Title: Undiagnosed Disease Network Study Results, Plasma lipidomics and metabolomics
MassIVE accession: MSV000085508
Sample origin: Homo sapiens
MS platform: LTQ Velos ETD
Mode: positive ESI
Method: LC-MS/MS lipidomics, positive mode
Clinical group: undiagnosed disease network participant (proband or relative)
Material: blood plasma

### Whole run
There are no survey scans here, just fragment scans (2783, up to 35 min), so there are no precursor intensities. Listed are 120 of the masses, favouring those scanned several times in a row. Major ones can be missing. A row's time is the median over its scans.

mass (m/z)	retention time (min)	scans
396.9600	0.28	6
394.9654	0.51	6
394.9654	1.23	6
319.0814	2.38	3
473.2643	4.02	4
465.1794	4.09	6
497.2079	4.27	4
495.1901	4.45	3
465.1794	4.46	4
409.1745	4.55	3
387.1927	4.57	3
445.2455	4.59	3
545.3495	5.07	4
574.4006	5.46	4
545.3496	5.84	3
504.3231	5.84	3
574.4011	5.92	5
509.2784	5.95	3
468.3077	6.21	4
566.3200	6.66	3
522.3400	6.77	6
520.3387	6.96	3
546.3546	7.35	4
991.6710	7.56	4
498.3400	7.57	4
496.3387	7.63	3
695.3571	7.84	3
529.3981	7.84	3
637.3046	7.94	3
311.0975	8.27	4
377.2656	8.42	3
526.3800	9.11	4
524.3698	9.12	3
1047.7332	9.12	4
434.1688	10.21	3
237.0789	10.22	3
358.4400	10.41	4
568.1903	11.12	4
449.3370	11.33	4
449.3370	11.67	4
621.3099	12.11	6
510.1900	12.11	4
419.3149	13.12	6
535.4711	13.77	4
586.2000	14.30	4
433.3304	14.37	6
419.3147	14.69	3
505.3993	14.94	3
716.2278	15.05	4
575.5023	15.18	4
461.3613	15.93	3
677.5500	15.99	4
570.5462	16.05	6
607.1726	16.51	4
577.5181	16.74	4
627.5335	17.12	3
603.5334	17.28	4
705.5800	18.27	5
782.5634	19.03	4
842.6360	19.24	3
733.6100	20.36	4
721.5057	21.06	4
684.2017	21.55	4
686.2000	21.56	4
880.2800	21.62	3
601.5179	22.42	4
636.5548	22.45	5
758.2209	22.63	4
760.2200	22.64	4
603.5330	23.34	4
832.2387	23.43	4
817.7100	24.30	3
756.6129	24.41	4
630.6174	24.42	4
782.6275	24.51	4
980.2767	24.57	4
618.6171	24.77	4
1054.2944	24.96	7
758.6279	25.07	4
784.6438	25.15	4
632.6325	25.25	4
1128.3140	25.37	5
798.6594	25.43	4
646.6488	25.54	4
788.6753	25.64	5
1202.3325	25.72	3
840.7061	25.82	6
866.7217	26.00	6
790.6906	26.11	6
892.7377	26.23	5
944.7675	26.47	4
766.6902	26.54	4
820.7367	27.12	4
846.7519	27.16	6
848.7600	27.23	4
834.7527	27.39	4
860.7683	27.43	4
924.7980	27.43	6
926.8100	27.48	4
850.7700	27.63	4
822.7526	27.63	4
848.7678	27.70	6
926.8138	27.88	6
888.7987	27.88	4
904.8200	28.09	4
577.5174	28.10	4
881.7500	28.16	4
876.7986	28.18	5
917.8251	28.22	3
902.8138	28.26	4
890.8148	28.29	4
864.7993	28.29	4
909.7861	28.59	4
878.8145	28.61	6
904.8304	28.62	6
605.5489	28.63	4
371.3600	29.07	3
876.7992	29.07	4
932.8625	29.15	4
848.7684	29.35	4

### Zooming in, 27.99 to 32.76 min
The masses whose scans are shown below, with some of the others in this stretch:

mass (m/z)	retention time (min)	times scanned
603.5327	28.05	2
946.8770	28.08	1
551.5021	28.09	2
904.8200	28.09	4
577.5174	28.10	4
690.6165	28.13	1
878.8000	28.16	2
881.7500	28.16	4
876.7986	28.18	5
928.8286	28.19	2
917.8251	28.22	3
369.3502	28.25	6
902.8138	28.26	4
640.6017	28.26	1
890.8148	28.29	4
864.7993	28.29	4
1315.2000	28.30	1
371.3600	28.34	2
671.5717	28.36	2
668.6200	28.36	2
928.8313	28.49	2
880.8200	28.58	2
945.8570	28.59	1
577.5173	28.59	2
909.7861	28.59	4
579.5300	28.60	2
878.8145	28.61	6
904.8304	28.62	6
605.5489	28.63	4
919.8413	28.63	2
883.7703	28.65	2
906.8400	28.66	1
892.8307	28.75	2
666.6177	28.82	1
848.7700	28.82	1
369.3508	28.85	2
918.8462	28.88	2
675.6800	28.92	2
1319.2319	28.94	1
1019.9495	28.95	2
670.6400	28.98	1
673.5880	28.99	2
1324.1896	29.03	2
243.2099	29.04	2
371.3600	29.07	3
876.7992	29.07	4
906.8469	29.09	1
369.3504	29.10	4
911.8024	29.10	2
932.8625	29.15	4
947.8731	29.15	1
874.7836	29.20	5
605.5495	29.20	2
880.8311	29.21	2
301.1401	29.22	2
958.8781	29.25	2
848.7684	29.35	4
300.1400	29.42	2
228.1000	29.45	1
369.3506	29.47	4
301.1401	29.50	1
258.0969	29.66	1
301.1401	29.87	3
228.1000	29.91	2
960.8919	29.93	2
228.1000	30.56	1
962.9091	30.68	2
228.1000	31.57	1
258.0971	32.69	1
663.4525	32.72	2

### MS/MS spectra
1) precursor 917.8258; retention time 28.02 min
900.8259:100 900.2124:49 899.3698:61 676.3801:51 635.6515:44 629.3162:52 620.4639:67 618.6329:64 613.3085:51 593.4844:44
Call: Tentative composition C57H109N2O6+. This scan alone may not settle the call.

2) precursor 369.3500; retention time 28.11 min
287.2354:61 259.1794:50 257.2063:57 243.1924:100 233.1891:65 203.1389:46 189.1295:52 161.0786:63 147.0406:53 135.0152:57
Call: The ion is C27H45+. This scan alone may not settle the call. Some main peaks are unassigned, so the spectrum may be mixed.

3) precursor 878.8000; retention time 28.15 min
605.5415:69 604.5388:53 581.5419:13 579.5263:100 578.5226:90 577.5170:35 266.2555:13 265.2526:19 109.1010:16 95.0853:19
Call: Fragments with one fitting formula: 109.1010 C8H13+, 95.0853 C7H11+.

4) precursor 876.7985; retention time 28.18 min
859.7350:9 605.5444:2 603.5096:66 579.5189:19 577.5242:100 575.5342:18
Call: The ion is C55H106NO6+.

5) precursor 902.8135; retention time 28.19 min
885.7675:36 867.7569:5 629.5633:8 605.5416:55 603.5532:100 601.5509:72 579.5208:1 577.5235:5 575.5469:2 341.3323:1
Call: Tentative composition C57H108NO6+. This scan alone may not settle the call.

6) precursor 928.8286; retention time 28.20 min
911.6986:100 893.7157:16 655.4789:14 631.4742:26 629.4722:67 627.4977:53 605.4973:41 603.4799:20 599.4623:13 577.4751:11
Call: Tentative composition C59H110NO6+. This scan alone may not settle the call. Some main peaks are unassigned, so the spectrum may be mixed.

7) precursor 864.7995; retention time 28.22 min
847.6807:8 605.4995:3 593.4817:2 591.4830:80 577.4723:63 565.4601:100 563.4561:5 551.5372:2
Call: The ion is C54H106NO6+. This scan alone may not settle the call. Some main peaks are unassigned, so the spectrum may be mixed.

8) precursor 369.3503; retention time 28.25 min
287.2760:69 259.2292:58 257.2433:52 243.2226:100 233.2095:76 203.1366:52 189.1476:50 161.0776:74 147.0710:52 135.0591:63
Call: The ion is C27H45+. This scan alone may not settle the call. Some main peaks are unassigned, so the spectrum may be mixed.

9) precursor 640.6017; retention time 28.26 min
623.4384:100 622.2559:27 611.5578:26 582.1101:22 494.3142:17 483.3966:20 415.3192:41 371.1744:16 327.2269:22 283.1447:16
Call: Tentative composition C43H78NO2+. This scan alone may not settle the call. Some main peaks are unassigned, so the spectrum may be mixed.

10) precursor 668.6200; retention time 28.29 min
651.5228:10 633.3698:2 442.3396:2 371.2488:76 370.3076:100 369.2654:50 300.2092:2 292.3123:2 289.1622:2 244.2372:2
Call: Tentative composition C41H82NO5+. This scan alone may not settle the call. Some main peaks are unassigned, so the spectrum may be mixed.

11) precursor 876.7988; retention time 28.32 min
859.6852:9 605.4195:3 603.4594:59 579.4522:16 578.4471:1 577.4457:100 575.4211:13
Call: Tentative composition C55H106NO6+. This scan alone may not settle the call. Some main peaks are unassigned, so the spectrum may be mixed.

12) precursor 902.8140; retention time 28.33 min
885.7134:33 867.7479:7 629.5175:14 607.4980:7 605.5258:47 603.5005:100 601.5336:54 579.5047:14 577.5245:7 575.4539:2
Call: Tentative composition C57H108NO6+.

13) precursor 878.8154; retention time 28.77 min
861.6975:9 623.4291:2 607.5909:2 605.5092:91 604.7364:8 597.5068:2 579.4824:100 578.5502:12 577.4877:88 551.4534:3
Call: Tentative composition C55H108NO6+. Some main peaks are unassigned, so the spectrum may be mixed.

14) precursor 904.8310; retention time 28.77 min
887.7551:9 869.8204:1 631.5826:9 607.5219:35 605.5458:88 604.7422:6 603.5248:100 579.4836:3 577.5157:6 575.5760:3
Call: The ion is C57H110NO6+. This scan alone may not settle the call.

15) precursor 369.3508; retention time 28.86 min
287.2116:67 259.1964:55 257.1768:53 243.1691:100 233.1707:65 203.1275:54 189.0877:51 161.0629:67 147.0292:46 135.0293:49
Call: The ion is C27H45+. This scan alone may not settle the call. Some main peaks are unassigned, so the spectrum may be mixed.

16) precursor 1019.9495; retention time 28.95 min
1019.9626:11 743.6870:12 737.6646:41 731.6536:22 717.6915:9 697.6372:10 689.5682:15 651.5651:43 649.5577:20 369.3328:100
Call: Tentative composition C72H123O2+. This scan alone may not settle the call. Some main peaks are unassigned, so the spectrum may be mixed.

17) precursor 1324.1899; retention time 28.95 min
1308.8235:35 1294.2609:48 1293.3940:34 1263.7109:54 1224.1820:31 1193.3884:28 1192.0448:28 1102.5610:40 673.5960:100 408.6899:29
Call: The ion is C90H156NaO4+. This ion alone may not settle the call.

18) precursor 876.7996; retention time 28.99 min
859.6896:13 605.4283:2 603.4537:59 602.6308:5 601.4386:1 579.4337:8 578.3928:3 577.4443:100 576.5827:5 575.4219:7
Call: The ion is C55H106NO6+. This scan alone may not settle the call. Some main peaks are unassigned, so the spectrum may be mixed.

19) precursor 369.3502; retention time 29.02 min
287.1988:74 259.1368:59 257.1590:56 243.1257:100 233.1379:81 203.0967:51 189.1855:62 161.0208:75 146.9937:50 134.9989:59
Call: The ion is C27H45+. This scan alone may not settle the call. Some main peaks are unassigned, so the spectrum may be mixed.

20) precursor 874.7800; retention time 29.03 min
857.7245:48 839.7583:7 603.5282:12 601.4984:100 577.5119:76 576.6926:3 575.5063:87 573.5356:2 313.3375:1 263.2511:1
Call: The ion is C55H104NO6+.

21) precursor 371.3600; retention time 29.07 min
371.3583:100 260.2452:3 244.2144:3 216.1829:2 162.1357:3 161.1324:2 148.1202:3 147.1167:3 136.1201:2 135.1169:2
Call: Fragments with one fitting formula: 161.1324 C12H17+, 147.1167 C11H15+, 135.1169 C10H15+.

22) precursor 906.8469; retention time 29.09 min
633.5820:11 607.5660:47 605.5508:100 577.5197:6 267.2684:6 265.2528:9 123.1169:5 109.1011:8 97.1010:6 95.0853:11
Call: triacylglycerol; TG 54:1; C57H108O6; [M+NH4]+.
Peak assignments: 95.0853: C7H11+; 97.1010: C7H13+; 109.1011: C8H13+; 123.1169: C9H15+; 265.2528: C18H33O+; 267.2684: C18H35O+; 577.5197: C37H69O4+; 605.5508: C39H73O4+; 607.5660: C39H75O4+; 633.5820: C41H77O4+

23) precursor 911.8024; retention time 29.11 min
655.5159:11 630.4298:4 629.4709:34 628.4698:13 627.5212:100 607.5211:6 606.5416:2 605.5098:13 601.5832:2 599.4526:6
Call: Elutes with scan 22, and the two masses fit one molecule, C57H108O6, as [M+NH4]+ there and [M+Na]+ here. So this ion is probably C57H108NaO6+.

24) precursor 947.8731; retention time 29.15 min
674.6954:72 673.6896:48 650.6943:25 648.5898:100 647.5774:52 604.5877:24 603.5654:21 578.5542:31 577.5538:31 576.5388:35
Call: Tentative composition C59H115N2O6+. This ion alone may not settle the call.
Peak assignments: 577.5538: C38H73O3+; 603.5654: C35H75N2O5+; 648.5898: C41H78NO4+

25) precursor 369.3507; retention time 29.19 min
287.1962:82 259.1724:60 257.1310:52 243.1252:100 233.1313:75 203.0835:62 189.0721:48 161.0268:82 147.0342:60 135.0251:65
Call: The ion is C27H45+. This scan alone may not settle the call. Some main peaks are unassigned, so the spectrum may be mixed.

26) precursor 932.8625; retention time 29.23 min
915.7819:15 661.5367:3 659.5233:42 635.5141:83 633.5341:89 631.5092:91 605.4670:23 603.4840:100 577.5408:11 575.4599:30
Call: Tentative composition C59H114NO6+. Some main peaks are unassigned, so the spectrum may be mixed.

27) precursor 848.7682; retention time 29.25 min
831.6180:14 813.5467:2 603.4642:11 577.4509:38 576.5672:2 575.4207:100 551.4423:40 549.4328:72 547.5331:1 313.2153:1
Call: The ion is C53H102NO6+. This scan alone may not settle the call. Some main peaks are unassigned, so the spectrum may be mixed.

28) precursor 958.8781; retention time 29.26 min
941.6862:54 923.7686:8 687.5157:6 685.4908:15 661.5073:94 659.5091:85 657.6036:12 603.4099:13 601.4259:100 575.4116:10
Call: Tentative composition C61H116NO6+. This scan alone may not settle the call. Some main peaks are unassigned, so the spectrum may be mixed.

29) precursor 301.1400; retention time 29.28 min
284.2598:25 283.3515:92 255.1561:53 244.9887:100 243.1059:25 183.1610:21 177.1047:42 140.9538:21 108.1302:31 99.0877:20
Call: Tentative composition C16H22NaO4+. This scan alone may not settle the call. Some main peaks are unassigned, so the spectrum may be mixed.

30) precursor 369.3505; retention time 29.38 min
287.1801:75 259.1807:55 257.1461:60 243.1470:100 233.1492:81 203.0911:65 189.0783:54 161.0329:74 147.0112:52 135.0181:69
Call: The ion is C27H45+. This scan alone may not settle the call. Some main peaks are unassigned, so the spectrum may be mixed.

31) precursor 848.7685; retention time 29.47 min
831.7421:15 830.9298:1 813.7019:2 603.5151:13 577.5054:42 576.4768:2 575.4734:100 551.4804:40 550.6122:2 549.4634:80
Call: The ion is C53H102NO6+. This scan alone may not settle the call. Some main peaks are unassigned, so the spectrum may be mixed.

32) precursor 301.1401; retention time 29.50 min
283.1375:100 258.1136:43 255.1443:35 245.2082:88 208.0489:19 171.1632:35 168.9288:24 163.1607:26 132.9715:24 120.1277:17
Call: Tentative composition C16H22NaO4+. This scan alone may not settle the call.

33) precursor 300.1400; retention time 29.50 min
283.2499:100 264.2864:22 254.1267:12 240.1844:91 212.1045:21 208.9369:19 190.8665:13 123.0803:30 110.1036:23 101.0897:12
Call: Fragments with one fitting formula: 123.0803 C8H11O+.

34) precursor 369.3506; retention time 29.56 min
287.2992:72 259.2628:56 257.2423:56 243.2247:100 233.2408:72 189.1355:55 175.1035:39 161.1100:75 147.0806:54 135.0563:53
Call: Tentative composition C27H45+. This scan alone may not settle the call. Some main peaks are unassigned, so the spectrum may be mixed.

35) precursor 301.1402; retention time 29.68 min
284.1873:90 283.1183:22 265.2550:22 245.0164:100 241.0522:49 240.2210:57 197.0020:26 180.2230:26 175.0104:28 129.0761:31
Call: Tentative composition C16H22NaO4+. This scan alone may not settle the call. Some main peaks are unassigned, so the spectrum may be mixed.

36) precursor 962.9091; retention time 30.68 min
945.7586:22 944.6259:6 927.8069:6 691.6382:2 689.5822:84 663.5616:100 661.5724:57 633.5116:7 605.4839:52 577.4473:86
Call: Tentative composition C61H120NO6+. Some main peaks are unassigned, so the spectrum may be mixed.

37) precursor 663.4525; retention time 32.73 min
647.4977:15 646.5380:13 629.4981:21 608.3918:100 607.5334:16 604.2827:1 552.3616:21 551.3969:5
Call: The ion is C42H64O4P+. This scan alone may not settle the call. Some main peaks are unassigned, so the spectrum may be mixed.

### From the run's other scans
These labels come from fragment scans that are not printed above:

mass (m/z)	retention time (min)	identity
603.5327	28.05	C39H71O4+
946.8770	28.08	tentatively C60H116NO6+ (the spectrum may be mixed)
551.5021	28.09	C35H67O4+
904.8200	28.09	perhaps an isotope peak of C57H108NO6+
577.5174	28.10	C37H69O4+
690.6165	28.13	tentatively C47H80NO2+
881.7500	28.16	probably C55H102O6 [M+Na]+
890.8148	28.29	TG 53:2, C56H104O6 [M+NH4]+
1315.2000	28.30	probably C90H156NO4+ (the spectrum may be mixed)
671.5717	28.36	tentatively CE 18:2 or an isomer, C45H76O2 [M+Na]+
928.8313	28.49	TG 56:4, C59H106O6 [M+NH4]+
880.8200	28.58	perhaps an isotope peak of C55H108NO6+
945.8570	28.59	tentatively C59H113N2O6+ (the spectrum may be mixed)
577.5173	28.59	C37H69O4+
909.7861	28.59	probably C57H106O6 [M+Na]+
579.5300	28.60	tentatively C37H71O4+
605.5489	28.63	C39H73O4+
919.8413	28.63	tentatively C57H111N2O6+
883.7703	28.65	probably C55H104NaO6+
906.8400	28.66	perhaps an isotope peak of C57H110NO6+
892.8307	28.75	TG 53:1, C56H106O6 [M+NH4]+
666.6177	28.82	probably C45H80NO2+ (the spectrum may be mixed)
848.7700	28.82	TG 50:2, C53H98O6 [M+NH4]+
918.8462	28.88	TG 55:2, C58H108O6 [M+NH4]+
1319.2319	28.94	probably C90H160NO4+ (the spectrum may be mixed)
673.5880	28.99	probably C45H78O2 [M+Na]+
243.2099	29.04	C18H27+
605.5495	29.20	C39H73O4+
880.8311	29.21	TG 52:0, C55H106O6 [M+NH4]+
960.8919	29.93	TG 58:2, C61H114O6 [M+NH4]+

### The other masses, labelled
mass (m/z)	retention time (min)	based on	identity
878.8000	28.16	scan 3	no label
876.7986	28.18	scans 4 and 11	probably C55H106NO6+
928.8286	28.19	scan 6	tentatively C59H110NO6+ (the spectrum may be mixed)
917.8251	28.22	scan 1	tentatively C57H109N2O6+
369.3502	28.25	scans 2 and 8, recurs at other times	probably C27H45+ (the spectrum may be mixed) (perhaps background, or a peak's tail)
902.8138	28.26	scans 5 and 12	tentatively C57H108NO6+
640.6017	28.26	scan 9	tentatively C43H78NO2+ (the spectrum may be mixed)
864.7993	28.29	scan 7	probably C54H106NO6+ (the spectrum may be mixed)
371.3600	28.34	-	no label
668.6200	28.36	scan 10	tentatively C41H82NO5+ (the spectrum may be mixed)
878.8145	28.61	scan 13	tentatively C55H108NO6+ (the spectrum may be mixed)
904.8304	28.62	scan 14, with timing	probably [M+NH4]+ of the molecule that gives 909.7861 (C57H106O6)
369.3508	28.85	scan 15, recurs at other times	probably C27H45+ (the spectrum may be mixed) (perhaps background, or a peak's tail)
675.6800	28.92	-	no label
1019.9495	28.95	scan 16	tentatively C72H123O2+ (the spectrum may be mixed)
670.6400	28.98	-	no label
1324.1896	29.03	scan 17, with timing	probably [2M+Na]+ of the molecule that gives 673.5880 (C45H78O2)
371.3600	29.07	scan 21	no label
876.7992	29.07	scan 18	probably C55H106NO6+ (the spectrum may be mixed)
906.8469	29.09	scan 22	TG 54:1, C57H108O6 [M+NH4]+
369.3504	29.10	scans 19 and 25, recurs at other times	probably C27H45+ (the spectrum may be mixed) (perhaps background, or a peak's tail)
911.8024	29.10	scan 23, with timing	probably [M+Na]+ of the molecule that gives 906.8469 (TG 54:1)
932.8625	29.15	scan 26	tentatively C59H114NO6+ (the spectrum may be mixed)
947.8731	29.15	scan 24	tentatively C59H115N2O6+
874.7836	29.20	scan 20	probably C55H104NO6+
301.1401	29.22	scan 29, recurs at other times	tentatively C16H22NaO4+ (the spectrum may be mixed) (perhaps background, or a peak's tail)
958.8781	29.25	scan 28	tentatively C61H116NO6+ (the spectrum may be mixed)
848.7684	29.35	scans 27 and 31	probably C53H102NO6+ (the spectrum may be mixed)
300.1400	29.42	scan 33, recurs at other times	no label (perhaps background, or a peak's tail)
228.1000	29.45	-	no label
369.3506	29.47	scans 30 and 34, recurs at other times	probably C27H45+ (the spectrum may be mixed) (perhaps background, or a peak's tail)
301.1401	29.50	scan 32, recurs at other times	tentatively C16H22NaO4+ (perhaps background, or a peak's tail)
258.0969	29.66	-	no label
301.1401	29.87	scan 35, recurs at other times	tentatively C16H22NaO4+ (the spectrum may be mixed) (perhaps background, or a peak's tail)
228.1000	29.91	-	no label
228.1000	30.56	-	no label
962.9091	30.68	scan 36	tentatively C61H120NO6+ (the spectrum may be mixed)
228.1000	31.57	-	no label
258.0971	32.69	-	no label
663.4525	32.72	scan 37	probably C42H64O4P+ (the spectrum may be mixed)

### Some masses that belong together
- At 28.59 min, 2 masses probably come from one molecule, C57H106O6: 909.7861 [M+Na]+ and 904.8304 [M+NH4]+.
- At 28.99 min, 2 masses probably come from one molecule, C45H78O2: 673.5880 [M+Na]+ and 1324.1896 [2M+Na]+.
- At 29.09 min, 2 masses probably come from one molecule, TG 54:1 (C57H108O6): 906.8469 [M+NH4]+ and 911.8024 [M+Na]+.